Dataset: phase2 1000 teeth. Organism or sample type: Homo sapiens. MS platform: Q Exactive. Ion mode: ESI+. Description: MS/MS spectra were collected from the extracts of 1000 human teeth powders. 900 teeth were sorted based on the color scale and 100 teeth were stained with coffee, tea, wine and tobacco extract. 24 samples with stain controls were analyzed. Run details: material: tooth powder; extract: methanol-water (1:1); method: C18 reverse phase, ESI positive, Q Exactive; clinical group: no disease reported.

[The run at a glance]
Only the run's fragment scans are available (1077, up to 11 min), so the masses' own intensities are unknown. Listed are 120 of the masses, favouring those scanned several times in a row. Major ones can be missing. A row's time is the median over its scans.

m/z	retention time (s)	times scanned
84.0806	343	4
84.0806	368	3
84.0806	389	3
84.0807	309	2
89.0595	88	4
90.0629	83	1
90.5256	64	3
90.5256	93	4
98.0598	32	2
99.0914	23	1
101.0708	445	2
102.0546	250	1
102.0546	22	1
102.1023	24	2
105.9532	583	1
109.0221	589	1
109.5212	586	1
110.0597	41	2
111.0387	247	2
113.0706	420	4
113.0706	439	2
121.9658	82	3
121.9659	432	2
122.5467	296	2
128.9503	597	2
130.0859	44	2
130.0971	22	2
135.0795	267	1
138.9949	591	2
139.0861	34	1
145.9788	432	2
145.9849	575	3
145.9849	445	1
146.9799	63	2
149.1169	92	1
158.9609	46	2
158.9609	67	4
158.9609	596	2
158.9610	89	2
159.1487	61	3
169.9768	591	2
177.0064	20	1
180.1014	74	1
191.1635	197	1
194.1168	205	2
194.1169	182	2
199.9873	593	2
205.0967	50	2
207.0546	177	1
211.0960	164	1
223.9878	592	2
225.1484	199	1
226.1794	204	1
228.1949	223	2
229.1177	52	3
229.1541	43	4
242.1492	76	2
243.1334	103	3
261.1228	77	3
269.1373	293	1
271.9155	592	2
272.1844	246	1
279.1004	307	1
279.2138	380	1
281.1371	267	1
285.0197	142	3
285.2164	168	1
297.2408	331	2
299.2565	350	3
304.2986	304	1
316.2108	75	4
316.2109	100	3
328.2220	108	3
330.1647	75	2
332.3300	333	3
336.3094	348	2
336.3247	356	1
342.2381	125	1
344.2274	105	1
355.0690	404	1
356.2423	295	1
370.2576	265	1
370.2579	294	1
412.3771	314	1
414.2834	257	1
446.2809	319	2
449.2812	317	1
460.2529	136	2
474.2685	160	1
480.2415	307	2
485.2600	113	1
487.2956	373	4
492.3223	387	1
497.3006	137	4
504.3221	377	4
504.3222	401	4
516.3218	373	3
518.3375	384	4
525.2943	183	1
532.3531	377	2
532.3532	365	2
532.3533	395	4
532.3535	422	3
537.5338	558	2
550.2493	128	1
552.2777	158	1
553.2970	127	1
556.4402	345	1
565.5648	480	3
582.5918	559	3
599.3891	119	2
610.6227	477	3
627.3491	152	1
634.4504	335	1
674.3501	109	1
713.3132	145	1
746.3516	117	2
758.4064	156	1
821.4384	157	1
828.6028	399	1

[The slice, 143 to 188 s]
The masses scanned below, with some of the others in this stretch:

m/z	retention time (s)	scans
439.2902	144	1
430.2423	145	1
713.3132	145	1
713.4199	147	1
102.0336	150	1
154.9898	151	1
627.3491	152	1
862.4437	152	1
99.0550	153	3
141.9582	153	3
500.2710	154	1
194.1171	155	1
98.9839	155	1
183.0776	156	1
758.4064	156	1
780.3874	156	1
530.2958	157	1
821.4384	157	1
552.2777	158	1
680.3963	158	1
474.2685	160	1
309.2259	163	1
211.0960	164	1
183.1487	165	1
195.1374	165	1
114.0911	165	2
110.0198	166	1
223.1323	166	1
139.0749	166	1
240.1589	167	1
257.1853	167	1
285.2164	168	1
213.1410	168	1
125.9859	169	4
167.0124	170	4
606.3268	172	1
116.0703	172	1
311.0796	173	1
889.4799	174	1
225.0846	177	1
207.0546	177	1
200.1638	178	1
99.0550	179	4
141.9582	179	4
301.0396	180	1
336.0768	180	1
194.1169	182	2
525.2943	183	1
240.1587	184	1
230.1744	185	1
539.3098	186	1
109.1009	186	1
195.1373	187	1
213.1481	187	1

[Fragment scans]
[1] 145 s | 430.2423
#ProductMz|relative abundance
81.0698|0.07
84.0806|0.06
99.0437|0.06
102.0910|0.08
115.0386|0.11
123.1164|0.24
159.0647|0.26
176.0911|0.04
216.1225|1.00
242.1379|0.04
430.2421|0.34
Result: [M+H]+ of C21H35NO8, probably COC(=O)CCC(=O)OCCN1C(C)(C)CC(OC(=O)CCC(=O)OC)CC1(C)C. Estimated probability 0.78. Class: Carboxylic acids and derivatives.
Peak assignments: 81.0698 C6H9+; 84.0806 C5H10N+ tetrahydropyridinium (piperidine type); 99.0437 C5H7O2+; 102.0910 C5H12NO+; 115.0386 C5H7O3+; 123.1164 C9H15+; 159.0647 C7H11O4+; 176.0911 C7H14NO4+; 216.1225 C10H18NO4+; 242.1379 C12H20NO4+; 430.2421 C21H36NO8+ precursor
Candidates for C21H35NO8 [M+H]+, with the chance of each: COC(=O)CCC(=O)OCCN1C(C)(C)CC(OC(=O)CCC(=O)OC)CC1(C)C 0.78; something else 0.22

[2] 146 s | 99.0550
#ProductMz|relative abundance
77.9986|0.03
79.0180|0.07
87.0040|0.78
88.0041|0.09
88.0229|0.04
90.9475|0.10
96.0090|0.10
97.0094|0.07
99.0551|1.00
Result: Ion formula C4H7N2O+; adduct and structure open. This scan alone may not settle the call.

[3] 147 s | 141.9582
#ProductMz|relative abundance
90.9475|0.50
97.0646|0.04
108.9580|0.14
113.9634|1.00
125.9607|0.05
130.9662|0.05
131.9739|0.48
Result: Likely inorganic or metal-containing ion. Estimated probability 0.80.

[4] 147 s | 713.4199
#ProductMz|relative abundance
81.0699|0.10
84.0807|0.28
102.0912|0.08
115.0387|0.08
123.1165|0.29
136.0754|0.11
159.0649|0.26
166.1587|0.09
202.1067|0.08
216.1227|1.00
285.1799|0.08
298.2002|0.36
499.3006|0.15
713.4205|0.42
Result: Tentative composition C36H61N2O12+. Estimated probability 0.67.
Peak assignments: 81.0699 C6H9+; 84.0807 C5H10N+; 102.0912 C5H12NO+; 115.0387 C5H7O3+; 123.1165 C9H15+; 136.0754 C8H10NO+; 159.0649 C7H11O4+; 166.1587 C11H20N+; 202.1067 C9H16NO4+; 216.1227 C10H18NO4+; 285.1799 C14H25N2O4+; 298.2002 C16H28NO4+; 499.3006 C25H43N2O8+; 713.4205 C36H61N2O12+ precursor

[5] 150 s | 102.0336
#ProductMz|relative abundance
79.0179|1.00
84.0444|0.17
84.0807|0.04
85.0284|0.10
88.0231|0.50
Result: Not annotated.

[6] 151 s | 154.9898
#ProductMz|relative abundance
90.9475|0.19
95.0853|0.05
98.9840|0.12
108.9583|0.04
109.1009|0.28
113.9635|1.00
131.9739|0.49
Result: Likely inorganic or metal-containing ion. Estimated probability 0.80.

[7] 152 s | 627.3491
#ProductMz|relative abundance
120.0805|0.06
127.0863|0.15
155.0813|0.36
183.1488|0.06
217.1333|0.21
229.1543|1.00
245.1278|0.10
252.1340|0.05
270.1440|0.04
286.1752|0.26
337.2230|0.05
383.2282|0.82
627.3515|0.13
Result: [M+H]+ of C32H46N6O7; probably Isoleucine, L-prolyl-phenylalanyl-prolylglycyl-prolyl-, CCC(C)C(NC(=O)C1CCCN1C(=O)CNC(=O)C1CCCN1C(=O)C(Cc1ccccc1)NC(=O)C1CCCN1)C(=O)O or a near isomer. Estimated probability 0.72. Class: Polypeptides.
Peak assignments: 120.0805 C8H10N+; 127.0863 C6H11N2O+; 155.0813 C7H11N2O2+; 183.1488 C10H19N2O+; 217.1333 C13H17N2O+; 229.1543 C11H21N2O3+; 245.1278 C14H17N2O2+; 252.1340 C12H18N3O3+; 270.1440 C12H20N3O4+; 286.1752 C13H24N3O4+; 337.2230 C17H29N4O3+; 383.2282 C18H31N4O5+; 627.3515 C32H47N6O7+ precursor

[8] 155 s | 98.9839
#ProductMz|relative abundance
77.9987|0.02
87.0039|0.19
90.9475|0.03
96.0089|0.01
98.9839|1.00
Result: Ion formula H4O4P+; adduct and structure open. May be an in-source fragment.

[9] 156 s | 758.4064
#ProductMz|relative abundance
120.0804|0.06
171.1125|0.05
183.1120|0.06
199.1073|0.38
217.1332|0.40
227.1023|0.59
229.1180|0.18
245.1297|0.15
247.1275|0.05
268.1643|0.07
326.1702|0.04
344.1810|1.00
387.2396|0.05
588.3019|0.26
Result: Ion C37H56N7O10+, likely [M+H]+ of C37H55N7O10; structure open. Estimated probability 0.85.
Peak assignments: 120.0804 C8H10N+; 171.1125 C8H15N2O2+; 183.1120 C9H15N2O2+; 199.1073 C9H15N2O3+; 217.1332 C13H17N2O+; 227.1023 C10H15N2O4+; 229.1180 C10H17N2O4+; 247.1275 C10H19N2O5+; 268.1643 C13H22N3O3+; 588.3019 C29H42N5O8+
Candidates for C37H55N7O10 [M+H]+, with the chance of each: CC(NC(=O)C(N)C(C)C)C(=O)N1CCCC1C(=O)NC(Cc1ccccc1)C(=O)N1CCCC1C(=O)NC(CCC(=O)O)C(=O)NC(C(=O)O)C(C)C (in silico) 0.22; something else 0.78

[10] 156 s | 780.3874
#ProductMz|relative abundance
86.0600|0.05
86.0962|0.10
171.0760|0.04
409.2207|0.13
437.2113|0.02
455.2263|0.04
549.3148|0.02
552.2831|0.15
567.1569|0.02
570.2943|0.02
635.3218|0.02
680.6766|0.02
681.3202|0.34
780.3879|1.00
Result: Comes out with scan 9, and together they fit one molecule, C37H55N7O10, as [M+H]+ there and [M+Na]+ here. The ion is then C37H55N7NaO10+.
Peak assignments: 86.0600 C4H8NO+; 86.0962 C5H12N+; 171.0760 C7H11N2O3+; 780.3879 C37H55N7NaO10+ precursor
Candidates for C37H55N7O10 [M+Na]+, with the chance of each: CC(NC(=O)C(N)C(C)C)C(=O)N1CCCC1C(=O)NC(Cc1ccccc1)C(=O)N1CCCC1C(=O)NC(CCC(=O)O)C(=O)NC(C(=O)O)C(C)C (in silico) 0.17; something else 0.83

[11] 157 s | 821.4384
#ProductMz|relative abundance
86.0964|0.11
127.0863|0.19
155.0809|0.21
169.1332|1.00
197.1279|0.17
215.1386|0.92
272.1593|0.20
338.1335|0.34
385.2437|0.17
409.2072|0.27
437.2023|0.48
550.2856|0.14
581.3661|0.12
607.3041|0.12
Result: Ion C38H61N8O12+, likely [M+H]+ of C38H60N8O12; structure open. Estimated probability 0.90.
Peak assignments: 86.0964 C5H12N+; 127.0863 C6H11N2O+; 155.0809 C7H11N2O2+; 169.1332 C9H17N2O+; 197.1279 C10H17N2O2+; 215.1386 C10H19N2O3+; 272.1593 C12H22N3O4+; 338.1335 C15H20N3O6+; 607.3041 C23H43N8O11+
Candidates for C38H60N8O12 [M+H]+, with the chance of each: CC(C)CC(NC(=O)C(NC(=O)C1CCCN1C(=O)C(CCC(=O)O)NC(=O)C1CCC(=O)N1)C(C)C)C(=O)NCC(=O)N1CCCC1C(=O)NC(C(=O)O)C(C)C (in silico) 0.20; something else 0.80

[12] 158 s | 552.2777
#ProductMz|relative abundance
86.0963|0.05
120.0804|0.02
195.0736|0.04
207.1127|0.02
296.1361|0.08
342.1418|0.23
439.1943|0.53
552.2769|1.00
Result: Tentatively CC(C)CC(NC(=O)C1CCCN1C(=O)C(Cc1ccccc1)NC(=O)C1CCCN1C(=O)CN)C(=O)O or a related isomer (C27H39N5O6, [M+Na]+). Estimated probability 0.52. Class: Polypeptides.
Peak assignments: 86.0963 C5H12N+; 120.0804 C8H10N+; 195.0736 C7H12N2NaO3+; 207.1127 C11H15N2O2+; 296.1361 C15H19N3NaO2+; 342.1418 C16H21N3NaO4+; 439.1943 C21H28N4NaO5+; 552.2769 C27H39N5NaO6+ precursor

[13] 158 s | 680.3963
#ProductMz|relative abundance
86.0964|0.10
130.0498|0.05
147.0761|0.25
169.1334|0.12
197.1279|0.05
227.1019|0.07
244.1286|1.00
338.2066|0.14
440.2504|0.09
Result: Ion C32H54N7O9+, likely [M+H]+ of C32H53N7O9; structure open. Estimated probability 0.81.
Peak assignments: 86.0964 C5H12N+; 130.0498 C5H8NO3+; 147.0761 C5H11N2O3+; 169.1334 C9H17N2O+; 197.1279 C10H17N2O2+; 227.1019 C10H15N2O4+; 244.1286 C10H18N3O4+; 440.2504 C20H34N5O6+

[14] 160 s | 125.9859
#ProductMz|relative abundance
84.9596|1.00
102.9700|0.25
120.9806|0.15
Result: Probably not a sample metabolite as such: calcium adduct ion, CaC3H4NO2+. Estimated probability 0.65.

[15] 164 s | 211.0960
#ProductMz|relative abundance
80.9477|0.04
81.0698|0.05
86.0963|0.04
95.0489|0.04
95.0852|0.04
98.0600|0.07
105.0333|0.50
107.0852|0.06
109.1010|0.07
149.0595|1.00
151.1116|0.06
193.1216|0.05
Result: [M+H]+ of C11H14O4; best candidate, uncertain: 2-(2-Hydroxyethoxy)ethyl benzoate, O=C(OCCOCCO)c1ccccc1. Estimated probability 0.54. Class: Benzene and substituted derivatives.
Peak assignments: 81.0698 C6H9+; 95.0489 C6H7O+; 95.0852 C7H11+; 105.0333 C7H5O+; 107.0852 C8H11+; 109.1010 C8H13+; 149.0595 C9H9O2+
Candidates for C11H14O4 [M+H]+, with the chance of each: 2-(2-Hydroxyethoxy)ethyl benzoate, O=C(OCCOCCO)c1ccccc1 0.54; something else 0.46

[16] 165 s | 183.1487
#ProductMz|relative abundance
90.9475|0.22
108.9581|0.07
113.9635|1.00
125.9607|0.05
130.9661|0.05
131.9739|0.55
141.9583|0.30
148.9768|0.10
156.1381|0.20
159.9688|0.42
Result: Tentative composition C10H19N2O+. This scan alone may not settle the call. Much of the strong signal is not assigned to this ion.

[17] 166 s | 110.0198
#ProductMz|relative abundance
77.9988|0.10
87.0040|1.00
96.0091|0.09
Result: Likely inorganic or metal-containing ion. This scan alone may not settle the call. Estimated probability 0.90.

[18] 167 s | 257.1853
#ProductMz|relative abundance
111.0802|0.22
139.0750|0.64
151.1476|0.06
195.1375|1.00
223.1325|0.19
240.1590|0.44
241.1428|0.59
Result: Ion C13H25N2O3+, likely [M+NH4]+ of C13H21NO3; structure open. Estimated probability 0.83.
Peak assignments: 111.0802 C7H11O+; 139.0750 C8H11O2+; 151.1476 C11H19+; 195.1375 C12H19O2+; 240.1590 C13H22NO3+

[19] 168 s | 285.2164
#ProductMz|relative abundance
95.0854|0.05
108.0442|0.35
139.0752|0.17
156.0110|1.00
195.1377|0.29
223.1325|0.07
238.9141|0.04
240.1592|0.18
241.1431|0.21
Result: Tentative composition C15H29N2O3+. This ion alone may not settle the call.

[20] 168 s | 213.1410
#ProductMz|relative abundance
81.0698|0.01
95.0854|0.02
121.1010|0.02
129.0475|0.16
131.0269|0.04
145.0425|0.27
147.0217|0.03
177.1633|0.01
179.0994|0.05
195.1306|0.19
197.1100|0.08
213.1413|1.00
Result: Losses from the precursor: H2O to 195.1306. Low-mass fragments fit 121.1010 C9H13+, 95.0854 C7H11+.

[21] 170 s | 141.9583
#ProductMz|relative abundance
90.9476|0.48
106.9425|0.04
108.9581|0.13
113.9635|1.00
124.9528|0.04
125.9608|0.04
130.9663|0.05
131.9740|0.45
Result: Likely inorganic or metal-containing ion. Estimated probability 0.80.

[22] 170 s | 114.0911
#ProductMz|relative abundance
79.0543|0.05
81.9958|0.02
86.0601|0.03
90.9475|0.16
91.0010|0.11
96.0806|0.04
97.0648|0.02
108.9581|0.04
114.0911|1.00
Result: Ion formula C6H12NO+; adduct and structure open.

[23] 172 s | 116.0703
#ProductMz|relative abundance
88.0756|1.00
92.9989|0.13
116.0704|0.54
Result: Ion C5H10NO2+, likely [M+H]+ of C5H9NO2; structure open. Estimated probability 0.87.
Peak assignments: 88.0756 C4H10NO+; 116.0704 C5H10NO2+ precursor

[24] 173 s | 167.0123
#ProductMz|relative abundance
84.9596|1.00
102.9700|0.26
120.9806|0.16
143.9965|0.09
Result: Likely inorganic or metal-containing ion. Estimated probability 0.80.

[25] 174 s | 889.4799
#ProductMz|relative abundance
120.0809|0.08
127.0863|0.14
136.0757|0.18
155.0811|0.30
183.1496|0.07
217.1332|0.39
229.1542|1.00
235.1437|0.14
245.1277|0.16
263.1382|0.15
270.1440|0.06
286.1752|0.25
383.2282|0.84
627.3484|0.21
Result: Tentatively CCC(C)C(NC(=O)C1CCCN1C(=O)CNC(=O)C1CCCN1C(=O)C(Cc1ccccc1)NC(=O)C1CCCN1C(=O)C(Cc1ccc(O)cc1)NC(=O)C(N)C(C)C)C(=O)O or a related isomer (C46H64N8O10, [M+H]+). Estimated probability 0.51. Class: Carboxylic acids and derivatives.
Peak assignments: 120.0809 C8H10N+; 127.0863 C6H11N2O+; 136.0757 C8H10NO+; 155.0811 C7H11N2O2+; 183.1496 C10H19N2O+; 217.1332 C13H17N2O+; 229.1542 C11H21N2O3+; 235.1437 C13H19N2O2+; 245.1277 C14H17N2O2+; 263.1382 C14H19N2O3+; 270.1440 C12H20N3O4+; 286.1752 C13H24N3O4+
Candidates for C46H64N8O10 [M+H]+, with the chance of each: CCC(C)C(NC(=O)C1CCCN1C(=O)CNC(=O)C1CCCN1C(=O)C(Cc1ccccc1)NC(=O)C1CCCN1C(=O)C(Cc1ccc(O)cc1)NC(=O)C(N)C(C)C)C(=O)O 0.37; CCC(C)C(NC(=O)C1CCCN1C(=O)CNC(=O)C1CCCN1C(=O)C(Cc1ccccc1)NC(=O)C1CCCN1C(=O)C(NC(=O)C(N)Cc1ccc(O)cc1)C(C)C)C(=O)O (in silico) 0.03; something else 0.60

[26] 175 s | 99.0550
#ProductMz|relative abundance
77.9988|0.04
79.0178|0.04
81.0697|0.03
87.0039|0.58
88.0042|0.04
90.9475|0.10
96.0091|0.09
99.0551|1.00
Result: Tentative composition C4H7N2O+.

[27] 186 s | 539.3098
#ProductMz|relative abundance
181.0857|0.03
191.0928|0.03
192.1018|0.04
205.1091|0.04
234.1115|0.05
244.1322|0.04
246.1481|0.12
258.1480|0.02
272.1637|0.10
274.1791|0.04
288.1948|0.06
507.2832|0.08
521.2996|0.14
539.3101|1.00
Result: Ion C31H43N2O6+, likely [M+H]+ of C31H42N2O6; structure open. Estimated probability 0.85.
Peak assignments: 181.0857 C10H13O3+; 191.0928 C11H13NO2+•; 192.1018 C11H14NO2+; 205.1091 C12H15NO2+•; 234.1115 C13H16NO3+; 244.1322 C15H18NO2+; 246.1481 C15H20NO2+; 258.1480 C16H20NO2+; 272.1637 C17H22NO2+; 274.1791 C17H24NO2+; 288.1948 C18H26NO2+; 507.2832 C30H39N2O5+; 521.2996 C31H41N2O5+; 539.3101 C31H43N2O6+ precursor
Candidates for C31H42N2O6 [M+H]+, with the chance of each: CCC1C[N+]2([O-])CCc3cc(OC)c(OC)cc3C2CC1CC1c2cc(OC)c(OC)cc2CCN1C(C)=O (in silico) 0.12; something else 0.88

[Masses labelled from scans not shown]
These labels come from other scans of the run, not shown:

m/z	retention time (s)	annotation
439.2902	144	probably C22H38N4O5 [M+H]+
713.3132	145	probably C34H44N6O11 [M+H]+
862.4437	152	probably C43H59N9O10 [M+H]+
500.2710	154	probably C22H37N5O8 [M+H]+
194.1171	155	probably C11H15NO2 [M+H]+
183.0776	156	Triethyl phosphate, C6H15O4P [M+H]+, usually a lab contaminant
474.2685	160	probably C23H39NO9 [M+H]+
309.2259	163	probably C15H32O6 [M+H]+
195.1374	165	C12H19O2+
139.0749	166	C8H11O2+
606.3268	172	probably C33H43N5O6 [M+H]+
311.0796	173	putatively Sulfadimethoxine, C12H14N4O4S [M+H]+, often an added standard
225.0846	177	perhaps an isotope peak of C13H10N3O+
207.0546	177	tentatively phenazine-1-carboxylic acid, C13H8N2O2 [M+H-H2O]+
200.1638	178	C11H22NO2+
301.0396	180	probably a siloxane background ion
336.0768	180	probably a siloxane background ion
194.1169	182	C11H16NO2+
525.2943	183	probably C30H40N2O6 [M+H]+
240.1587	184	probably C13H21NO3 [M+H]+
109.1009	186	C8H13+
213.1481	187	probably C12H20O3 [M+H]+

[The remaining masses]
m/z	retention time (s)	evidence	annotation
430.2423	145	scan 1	likely COC(=O)CCC(=O)OCCN1C(C)(C)CC(OC(=O)CCC(=O)OC)CC1(C)C, C21H35NO8 [M+H]+, usually a lab contaminant
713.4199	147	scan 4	tentatively C36H61N2O12+
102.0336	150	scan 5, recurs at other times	no label (perhaps background, or a peak's tail)
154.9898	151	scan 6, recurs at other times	probably an inorganic or metal-containing ion (perhaps background, or a peak's tail)
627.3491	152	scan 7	likely Isoleucine, L-prolyl-phenylalanyl-prolylglycyl-prolyl- or an isomer, C32H46N6O7 [M+H]+
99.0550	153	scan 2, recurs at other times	probably C4H7N2O+ (perhaps background, or a peak's tail)
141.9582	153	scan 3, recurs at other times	probably an inorganic or metal-containing ion (perhaps background, or a peak's tail)
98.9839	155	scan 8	probably H4O4P+
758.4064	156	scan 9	probably C37H55N7O10 [M+H]+
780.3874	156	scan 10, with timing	probably [M+Na]+ of the molecule that gives 758.4064 (C37H55N7O10)
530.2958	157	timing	probably [M+H]+ of the molecule that gives 552.2777 (C27H39N5O6)
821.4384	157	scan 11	probably C38H60N8O12 [M+H]+
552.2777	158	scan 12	tentatively CC(C)CC(NC(=O)C1CCCN1C(=O)C(Cc1ccccc1)NC(=O)C1CCCN1C(=O)CN)C(=O)O or an isomer, C27H39N5O6 [M+Na]+
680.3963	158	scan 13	probably C32H53N7O9 [M+H]+
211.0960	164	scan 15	tentatively 2-(2-Hydroxyethoxy)ethyl benzoate, C11H14O4 [M+H]+, usually a lab contaminant
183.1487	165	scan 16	tentatively C10H19N2O+ (the spectrum may be mixed)
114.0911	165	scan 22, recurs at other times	probably C6H12NO+ (perhaps background, or a peak's tail)
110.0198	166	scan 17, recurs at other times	probably an inorganic or metal-containing ion (perhaps background, or a peak's tail)
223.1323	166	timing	probably [M+H-NH3]+ of the molecule that gives 257.1853 (C13H21NO3)
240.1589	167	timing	probably [M+H]+ of the molecule that gives 257.1853 (C13H21NO3)
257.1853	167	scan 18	probably C13H21NO3 [M+NH4]+
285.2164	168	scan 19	tentatively C15H29N2O3+
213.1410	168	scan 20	no label
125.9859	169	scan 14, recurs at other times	probably a calcium adduct ion (perhaps background, or a peak's tail)
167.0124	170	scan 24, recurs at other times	probably an inorganic or metal-containing ion (perhaps background, or a peak's tail)
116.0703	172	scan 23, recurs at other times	probably C5H9NO2 [M+H]+ (perhaps background, or a peak's tail)
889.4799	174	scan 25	tentatively CCC(C)C(NC(=O)C1CCCN1C(=O)CNC(=O)C1CCCN1C(=O)C(Cc1ccccc1)NC(=O)C1CCCN1C(=O)C(Cc1ccc(O)cc1)NC(=O)C(N)C(C)C)C(=O)O or an isomer, C46H64N8O10 [M+H]+
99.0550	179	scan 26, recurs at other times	tentatively C4H7N2O+ (perhaps background, or a peak's tail)
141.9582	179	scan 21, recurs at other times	probably an inorganic or metal-containing ion (perhaps background, or a peak's tail)
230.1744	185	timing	probably [M+NH4]+ of the molecule that gives 213.1481 (C12H20O3)
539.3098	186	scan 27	probably C31H42N2O6 [M+H]+
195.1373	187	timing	probably [M+H-H2O]+ of the molecule that gives 213.1481 (C12H20O3)

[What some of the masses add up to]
- At 156 s, 2 masses probably come from one molecule, C37H55N7O10: 758.4064 [M+H]+ and 780.3874 [M+Na]+.
- At 158 s, 2 masses probably come from one molecule, tentatively CC(C)CC(NC(=O)C1CCCN1C(=O)C(Cc1ccccc1)NC(=O)C1CCCN1C(=O)CN)C(=O)O or an isomer (C27H39N5O6): 552.2777 [M+Na]+ and 530.2958 [M+H]+.
- At 167 s, 3 masses probably come from one molecule, C13H21NO3: 257.1853 [M+NH4]+, 240.1589 [M+H]+ and 223.1323 [M+H-NH3]+.
- At 187 s, 3 masses probably come from one molecule, C12H20O3: 213.1481 [M+H]+, 230.1744 [M+NH4]+ and 195.1373 [M+H-H2O]+.